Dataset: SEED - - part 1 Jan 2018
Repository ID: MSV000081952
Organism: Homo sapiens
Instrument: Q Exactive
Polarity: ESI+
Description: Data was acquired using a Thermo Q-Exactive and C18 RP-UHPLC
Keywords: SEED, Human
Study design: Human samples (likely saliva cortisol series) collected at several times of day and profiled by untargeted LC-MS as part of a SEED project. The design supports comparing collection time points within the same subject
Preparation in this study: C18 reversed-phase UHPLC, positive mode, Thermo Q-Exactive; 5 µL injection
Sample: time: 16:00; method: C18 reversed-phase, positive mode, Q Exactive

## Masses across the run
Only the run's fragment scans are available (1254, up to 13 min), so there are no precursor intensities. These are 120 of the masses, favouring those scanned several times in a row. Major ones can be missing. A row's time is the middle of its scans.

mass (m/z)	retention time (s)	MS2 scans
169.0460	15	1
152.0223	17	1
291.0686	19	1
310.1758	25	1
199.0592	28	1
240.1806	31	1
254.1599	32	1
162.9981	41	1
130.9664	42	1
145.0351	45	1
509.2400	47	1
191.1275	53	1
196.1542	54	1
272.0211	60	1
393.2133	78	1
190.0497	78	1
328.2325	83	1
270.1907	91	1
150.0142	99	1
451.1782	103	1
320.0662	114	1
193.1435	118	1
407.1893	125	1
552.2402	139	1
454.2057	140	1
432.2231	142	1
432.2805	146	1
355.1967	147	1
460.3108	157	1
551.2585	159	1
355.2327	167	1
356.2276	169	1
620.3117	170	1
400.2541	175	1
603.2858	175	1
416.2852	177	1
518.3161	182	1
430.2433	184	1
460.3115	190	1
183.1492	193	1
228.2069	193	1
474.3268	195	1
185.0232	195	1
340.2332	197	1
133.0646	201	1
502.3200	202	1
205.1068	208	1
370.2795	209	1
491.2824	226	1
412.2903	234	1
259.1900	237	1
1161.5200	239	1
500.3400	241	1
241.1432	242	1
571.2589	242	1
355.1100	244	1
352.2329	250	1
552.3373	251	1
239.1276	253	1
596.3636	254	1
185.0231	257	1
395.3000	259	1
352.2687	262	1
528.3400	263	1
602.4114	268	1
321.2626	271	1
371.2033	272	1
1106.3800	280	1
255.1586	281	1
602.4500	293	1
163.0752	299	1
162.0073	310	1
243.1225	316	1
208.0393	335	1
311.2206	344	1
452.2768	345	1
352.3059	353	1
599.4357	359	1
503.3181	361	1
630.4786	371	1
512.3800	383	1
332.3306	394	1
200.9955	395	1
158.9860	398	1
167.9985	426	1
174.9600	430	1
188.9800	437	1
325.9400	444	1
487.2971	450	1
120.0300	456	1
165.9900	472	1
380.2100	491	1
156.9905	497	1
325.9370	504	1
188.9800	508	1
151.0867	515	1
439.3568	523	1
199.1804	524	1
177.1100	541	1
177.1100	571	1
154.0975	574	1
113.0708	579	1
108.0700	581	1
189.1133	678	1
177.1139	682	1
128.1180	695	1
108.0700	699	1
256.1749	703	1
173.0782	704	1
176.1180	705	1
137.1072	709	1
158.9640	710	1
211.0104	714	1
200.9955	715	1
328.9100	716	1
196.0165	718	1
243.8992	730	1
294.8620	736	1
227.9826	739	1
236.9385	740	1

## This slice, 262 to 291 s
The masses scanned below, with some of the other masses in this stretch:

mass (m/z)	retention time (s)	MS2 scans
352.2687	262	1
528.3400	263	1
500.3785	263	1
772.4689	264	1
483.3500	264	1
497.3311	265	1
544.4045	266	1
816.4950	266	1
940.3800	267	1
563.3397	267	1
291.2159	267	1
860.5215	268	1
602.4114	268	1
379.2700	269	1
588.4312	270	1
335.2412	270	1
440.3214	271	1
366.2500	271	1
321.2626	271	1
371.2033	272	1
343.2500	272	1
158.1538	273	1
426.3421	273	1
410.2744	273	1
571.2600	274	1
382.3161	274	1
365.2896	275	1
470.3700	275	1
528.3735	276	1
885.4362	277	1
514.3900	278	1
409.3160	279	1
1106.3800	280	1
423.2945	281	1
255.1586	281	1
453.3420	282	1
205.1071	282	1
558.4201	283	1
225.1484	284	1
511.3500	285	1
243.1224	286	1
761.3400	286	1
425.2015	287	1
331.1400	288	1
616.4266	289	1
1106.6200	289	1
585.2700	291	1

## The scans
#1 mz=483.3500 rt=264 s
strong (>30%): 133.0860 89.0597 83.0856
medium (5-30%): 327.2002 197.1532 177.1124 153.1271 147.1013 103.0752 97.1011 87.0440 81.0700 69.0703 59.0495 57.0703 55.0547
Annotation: Ion formula probably C24H51O9+. This ion alone may not settle the call.

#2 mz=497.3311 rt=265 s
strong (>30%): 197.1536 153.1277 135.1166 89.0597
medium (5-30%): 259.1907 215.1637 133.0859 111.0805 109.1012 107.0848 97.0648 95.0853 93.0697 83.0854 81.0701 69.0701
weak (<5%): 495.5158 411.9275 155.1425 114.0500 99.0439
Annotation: Ion formula probably C24H49O10+.

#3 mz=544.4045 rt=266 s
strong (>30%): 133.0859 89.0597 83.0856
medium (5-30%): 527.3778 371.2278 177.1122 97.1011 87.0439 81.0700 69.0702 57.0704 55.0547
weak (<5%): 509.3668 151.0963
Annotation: Assigned ions: 133.0859 C6H13O3+, 89.0597 C4H9O2+, 83.0856 C6H11+. Ion C26H58NO10+, likely [M+NH4]+ of C26H54O10; structure open.
Structure candidates for C26H54O10 [M+NH4]+, most likely first:
CCCCCCCCC(O)COCCOCCOCCOCCOCCOCCOCCOCCO (0.34)
OCCCCCCCCCCOCCOCCOCCOCCOCCOCCOCCOCCO (in silico) (0.05)
other (0.61)

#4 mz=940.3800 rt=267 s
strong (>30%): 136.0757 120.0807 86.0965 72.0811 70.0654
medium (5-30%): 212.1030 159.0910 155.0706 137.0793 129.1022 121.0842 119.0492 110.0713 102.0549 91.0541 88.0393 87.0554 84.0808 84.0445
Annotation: By mass alone: 136.0757 C8H10NO+, 120.0807 C8H10N+, 86.0965 C5H12N+, 72.0811 C4H10N+, 70.0654 C4H8N+. Possible markers: 136.0757 (tyrosine immonium), 120.0807 (phenylalanine immonium), 86.0965 (leucine or isoleucine immonium).

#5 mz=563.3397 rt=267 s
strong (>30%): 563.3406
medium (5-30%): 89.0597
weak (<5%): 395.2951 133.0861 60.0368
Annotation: Fragments: 133.0861 C6H13O3+, 89.0597 C4H9O2+. [M+Na]+ of C26H52O11, probably CCCCCCCCOCCOCCOCCOCCOCCOCCOCCOCCOCC(=O)O.
Structure candidates for C26H52O11 [M+Na]+, most likely first:
CCCCCCCCOCCOCCOCCOCCOCCOCCOCCOCCOCC(=O)O (0.71)
other (0.29)

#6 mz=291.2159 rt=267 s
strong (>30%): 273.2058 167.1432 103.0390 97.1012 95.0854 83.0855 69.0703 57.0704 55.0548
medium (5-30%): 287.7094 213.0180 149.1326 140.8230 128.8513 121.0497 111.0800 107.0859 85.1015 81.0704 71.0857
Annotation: Fragments: 273.2058 C15H29O4+, 97.1012 C7H13+, 83.0855 C6H11+, 69.0703 C5H9+, 57.0704 C4H9+, 55.0548 C4H7+. Ion C15H31O5+, likely [M+H]+ of C15H30O5; structure open.

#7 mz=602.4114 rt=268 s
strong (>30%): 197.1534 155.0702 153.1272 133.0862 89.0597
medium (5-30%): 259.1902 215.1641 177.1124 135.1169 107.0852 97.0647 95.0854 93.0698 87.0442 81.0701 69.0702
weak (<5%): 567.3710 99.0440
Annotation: Assigned ions: 197.1534 C12H21O2+, 89.0597 C4H9O2+. Ion C28H60NO12+, likely [M+NH4]+ of C28H56O12; structure open.

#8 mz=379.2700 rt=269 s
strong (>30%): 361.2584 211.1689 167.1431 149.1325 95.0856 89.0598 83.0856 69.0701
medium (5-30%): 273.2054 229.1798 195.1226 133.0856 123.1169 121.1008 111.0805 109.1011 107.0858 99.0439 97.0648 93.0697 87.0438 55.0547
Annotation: By mass alone: 167.1431 C11H19O+, 149.1325 C11H17+, 89.0598 C4H9O2+, 83.0856 C6H11+, 69.0701 C5H9+. Possible markers: 89.0598 (polyethylene glycol unit).

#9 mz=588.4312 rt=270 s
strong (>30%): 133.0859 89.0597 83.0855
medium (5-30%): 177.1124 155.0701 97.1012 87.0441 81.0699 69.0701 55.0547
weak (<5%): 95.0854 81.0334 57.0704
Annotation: Ion C28H62NO11+, likely [M+NH4]+ of C28H58O11; structure open.
Structure candidates for C28H58O11 [M+NH4]+, most likely first:
CCCCCCCCC(O)COCCOCCOCCOCCOCCOCCOCCOCCOCCO (0.25)
OCCCCCCCCCCOCCOCCOCCOCCOCCOCCOCCOCCOCCO (in silico) (0.09)
other (0.66)

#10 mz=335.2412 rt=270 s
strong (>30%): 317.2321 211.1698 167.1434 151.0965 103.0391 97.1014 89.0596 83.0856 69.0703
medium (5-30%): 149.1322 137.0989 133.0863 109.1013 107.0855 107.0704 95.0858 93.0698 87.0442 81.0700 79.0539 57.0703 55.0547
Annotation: Fragments: 97.1014 C7H13+, 89.0596 C4H9O2+, 83.0856 C6H11+. C17H35O6+ fits the precursor's mass; [M+H]+ of C17H34O6. Structure not assigned.

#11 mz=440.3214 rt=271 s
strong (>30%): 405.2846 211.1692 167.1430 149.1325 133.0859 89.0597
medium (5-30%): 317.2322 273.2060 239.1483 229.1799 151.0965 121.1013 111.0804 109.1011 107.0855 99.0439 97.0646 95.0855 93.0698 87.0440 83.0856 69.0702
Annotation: Assigned ions: 405.2846 C21H41O7+, 211.1692 C13H23O2+, 167.1430 C11H19O+, 89.0597 C4H9O2+. Ion C21H46NO8+, likely [M+NH4]+ of C21H42O8; structure open.

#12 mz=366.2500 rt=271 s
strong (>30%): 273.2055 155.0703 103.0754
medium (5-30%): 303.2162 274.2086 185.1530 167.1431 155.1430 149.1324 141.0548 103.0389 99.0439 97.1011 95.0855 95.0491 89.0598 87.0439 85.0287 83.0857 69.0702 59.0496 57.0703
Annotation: By mass alone: 167.1431 C11H19O+, 155.0703 C8H11O3+, 103.0754 C5H11O2+, 89.0598 C4H9O2+, 83.0857 C6H11+. Possible markers: 89.0598 (polyethylene glycol unit).

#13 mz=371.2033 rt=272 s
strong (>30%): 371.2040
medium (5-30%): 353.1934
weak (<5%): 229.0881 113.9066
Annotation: Losses from the precursor: H2O to 353.1934. Ion formula probably C17H32NaO7+.

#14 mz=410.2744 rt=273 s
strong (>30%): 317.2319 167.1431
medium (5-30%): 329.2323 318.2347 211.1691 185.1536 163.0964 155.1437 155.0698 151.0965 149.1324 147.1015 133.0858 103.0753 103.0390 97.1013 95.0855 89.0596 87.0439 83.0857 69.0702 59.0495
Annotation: Peaks explained: 317.2319 C17H33O5+, 167.1431 C11H19O+, 83.0857 C6H11+, 59.0495 C3H7O+. Ion C19H40NO8+, likely [M+NH4]+ of C19H36O8; structure open.

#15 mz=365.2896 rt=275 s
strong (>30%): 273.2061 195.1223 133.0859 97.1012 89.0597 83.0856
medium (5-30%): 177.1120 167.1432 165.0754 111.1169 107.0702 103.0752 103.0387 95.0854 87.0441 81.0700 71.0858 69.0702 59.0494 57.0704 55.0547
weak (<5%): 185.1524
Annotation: Fragment formulas: 97.1012 C7H13+, 89.0597 C4H9O2+, 83.0856 C6H11+. Ion C19H41O6+, likely [M+H]+ of C19H40O6; structure open.
Structure candidates for C19H40O6 [M+H]+, most likely first:
CCCCCCCCCC(O)COCCOCCOCCOCCO (0.16)
OCCCCCCCCCCCOCCOCCOCCOCCO (in silico) (0.04)
other (0.80)

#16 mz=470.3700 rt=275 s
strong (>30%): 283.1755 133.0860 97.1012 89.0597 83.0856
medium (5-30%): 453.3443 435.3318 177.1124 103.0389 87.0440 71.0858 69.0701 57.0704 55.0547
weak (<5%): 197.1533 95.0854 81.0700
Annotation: Peaks explained: 133.0860 C6H13O3+, 97.1012 C7H13+, 89.0597 C4H9O2+, 83.0856 C6H11+. Ion C23H52NO8+, likely [M+NH4]+ of C23H48O8; structure open.
Structure candidates for C23H48O8 [M+NH4]+, most likely first:
CCCCCCCCCC(O)COCCOCCOCCOCCOCCOCCO (0.26)
OCCCCCCCCCCCOCCOCCOCCOCCOCCOCCO (in silico) (0.09)
other (0.65)

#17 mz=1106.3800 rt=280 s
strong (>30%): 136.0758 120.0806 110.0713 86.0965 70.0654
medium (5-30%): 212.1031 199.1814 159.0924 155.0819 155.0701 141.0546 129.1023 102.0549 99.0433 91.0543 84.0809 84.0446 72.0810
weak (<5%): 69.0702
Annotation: By mass alone: 136.0758 C8H10NO+, 120.0806 C8H10N+, 110.0713 C5H8N3+, 86.0965 C5H12N+, 70.0654 C4H8N+. Possible markers: 136.0758 (tyrosine immonium), 120.0806 (phenylalanine immonium), 110.0713 (histidine immonium).

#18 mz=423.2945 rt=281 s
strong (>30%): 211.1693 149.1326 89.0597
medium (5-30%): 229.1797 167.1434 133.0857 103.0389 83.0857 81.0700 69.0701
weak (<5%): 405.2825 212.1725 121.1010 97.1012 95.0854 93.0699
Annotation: Assigned product ions: 211.1693 C13H23O2+, 89.0597 C4H9O2+. Ion C21H43O8+, likely [M+H]+ of C21H42O8; structure open. Class: Fatty Acyls.
Structure candidates for C21H42O8 [M+H]+, most likely first:
O=C(CCCCCCCCCCO)OCCOCCOCCOCCOCCO (in silico) (0.10)
other (0.90)

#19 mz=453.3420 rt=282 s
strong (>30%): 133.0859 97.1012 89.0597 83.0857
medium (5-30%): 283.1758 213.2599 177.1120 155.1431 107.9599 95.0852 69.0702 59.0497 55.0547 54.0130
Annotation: Fragment formulas: 155.1431 C10H19O+, 133.0859 C6H13O3+, 97.1012 C7H13+, 89.0597 C4H9O2+, 83.0857 C6H11+, 55.0547 C4H7+. Ion C23H49O8+, likely [M+H]+ of C23H48O8; structure open.
Structure candidates for C23H48O8 [M+H]+, most likely first:
OCCCCCCCCCCCOCCOCCOCCOCCOCCOCCO (in silico) (0.11)
CCCCCCCCCC(O)COCCOCCOCCOCCOCCOCCO (0.05)
other (0.84)

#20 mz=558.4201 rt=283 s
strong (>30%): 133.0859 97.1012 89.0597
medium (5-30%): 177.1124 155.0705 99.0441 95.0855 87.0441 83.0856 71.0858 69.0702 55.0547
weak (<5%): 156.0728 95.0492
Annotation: Assigned ions: 133.0859 C6H13O3+, 97.1012 C7H13+, 89.0597 C4H9O2+, 83.0856 C6H11+. Ion C27H60NO10+, likely [M+NH4]+ of C27H56O10; structure open. Class: Organooxygen compounds.
Structure candidates for C27H56O10 [M+NH4]+, most likely first:
OCCCCCCCCCCCOCCOCCOCCOCCOCCOCCOCCOCCO (in silico) (0.09)
CCCCCCCCCC(O)COCCOCCOCCOCCOCCOCCOCCOCCO (0.06)
other (0.85)

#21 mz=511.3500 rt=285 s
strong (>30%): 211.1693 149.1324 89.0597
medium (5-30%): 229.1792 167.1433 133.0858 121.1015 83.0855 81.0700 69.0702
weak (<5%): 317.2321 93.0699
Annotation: By mass alone: 167.1433 C11H19O+, 149.1324 C11H17+, 133.0858 C6H13O3+, 89.0597 C4H9O2+, 83.0855 C6H11+. Possible markers: 133.0858 (polyethylene glycol unit), 89.0597 (polyethylene glycol unit). Formula candidates: C24H52N2O7P+ 0.24.

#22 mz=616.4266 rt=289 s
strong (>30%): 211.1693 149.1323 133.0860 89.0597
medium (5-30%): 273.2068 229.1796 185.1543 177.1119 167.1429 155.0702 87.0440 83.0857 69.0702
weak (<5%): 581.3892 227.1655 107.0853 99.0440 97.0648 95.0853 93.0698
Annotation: Assigned product ions: 211.1693 C13H23O2+, 89.0597 C4H9O2+. Ion C29H62NO12+, likely [M+NH4]+ of C29H58O12; structure open.

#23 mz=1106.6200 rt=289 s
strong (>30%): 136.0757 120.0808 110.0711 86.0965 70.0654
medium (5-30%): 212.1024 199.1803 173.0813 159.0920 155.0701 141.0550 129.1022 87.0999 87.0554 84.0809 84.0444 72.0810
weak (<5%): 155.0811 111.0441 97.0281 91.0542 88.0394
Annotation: By mass alone: 136.0757 C8H10NO+, 120.0808 C8H10N+, 110.0711 C5H8N3+, 86.0965 C5H12N+, 70.0654 C4H8N+. Possible markers: 136.0757 (tyrosine immonium), 120.0808 (phenylalanine immonium), 110.0711 (histidine immonium).

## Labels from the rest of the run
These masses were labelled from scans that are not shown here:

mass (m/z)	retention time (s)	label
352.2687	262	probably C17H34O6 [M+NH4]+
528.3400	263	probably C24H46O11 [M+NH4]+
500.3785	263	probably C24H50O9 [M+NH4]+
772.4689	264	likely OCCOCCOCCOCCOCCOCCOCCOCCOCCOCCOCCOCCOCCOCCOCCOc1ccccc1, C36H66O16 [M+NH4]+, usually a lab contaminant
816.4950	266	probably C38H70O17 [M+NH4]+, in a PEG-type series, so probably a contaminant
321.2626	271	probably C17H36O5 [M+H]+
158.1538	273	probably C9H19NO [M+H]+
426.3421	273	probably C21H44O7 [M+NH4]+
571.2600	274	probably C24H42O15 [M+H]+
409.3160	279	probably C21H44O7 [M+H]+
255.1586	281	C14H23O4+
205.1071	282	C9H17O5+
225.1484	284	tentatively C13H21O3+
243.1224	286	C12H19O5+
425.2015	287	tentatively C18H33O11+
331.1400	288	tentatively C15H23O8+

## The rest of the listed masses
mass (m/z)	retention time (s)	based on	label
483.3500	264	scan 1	tentatively C24H51O9+
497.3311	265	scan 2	tentatively C24H49O10+, in a PEG-type series, so probably a contaminant
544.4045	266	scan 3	probably C26H54O10 [M+NH4]+
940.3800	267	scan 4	not assigned
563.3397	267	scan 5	likely CCCCCCCCOCCOCCOCCOCCOCCOCCOCCOCCOCC(=O)O, C26H52O11 [M+Na]+, usually a lab contaminant
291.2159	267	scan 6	probably C15H30O5 [M+H]+
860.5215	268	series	likely an ethoxylated polymer, in a series 44.026 Da apart in neutral mass
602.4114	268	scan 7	probably C28H56O12 [M+NH4]+, in a PEG-type series, so probably a contaminant
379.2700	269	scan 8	not assigned
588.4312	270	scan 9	probably C28H58O11 [M+NH4]+
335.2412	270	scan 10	probably C17H34O6 [M+H]+
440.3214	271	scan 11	probably C21H42O8 [M+NH4]+
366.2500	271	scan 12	not assigned
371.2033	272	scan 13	tentatively C17H32NaO7+
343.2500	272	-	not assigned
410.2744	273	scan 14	probably C19H36O8 [M+NH4]+
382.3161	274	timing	probably [M+NH4]+ of the molecule that gives 365.2896 (C19H40O6)
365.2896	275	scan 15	probably C19H40O6 [M+H]+
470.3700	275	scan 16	probably C23H48O8 [M+NH4]+
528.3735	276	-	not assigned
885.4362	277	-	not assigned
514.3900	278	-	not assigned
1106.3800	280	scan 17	not assigned
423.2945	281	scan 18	probably C21H42O8 [M+H]+
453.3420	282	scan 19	probably C23H48O8 [M+H]+
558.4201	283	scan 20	probably C27H56O10 [M+NH4]+
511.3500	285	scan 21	not assigned
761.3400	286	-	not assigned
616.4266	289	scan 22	probably C29H58O12 [M+NH4]+
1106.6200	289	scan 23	not assigned
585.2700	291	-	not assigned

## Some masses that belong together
- At 275 s, 2 masses probably come from one molecule, C19H40O6: 365.2896 [M+H]+ and 382.3161 [M+NH4]+.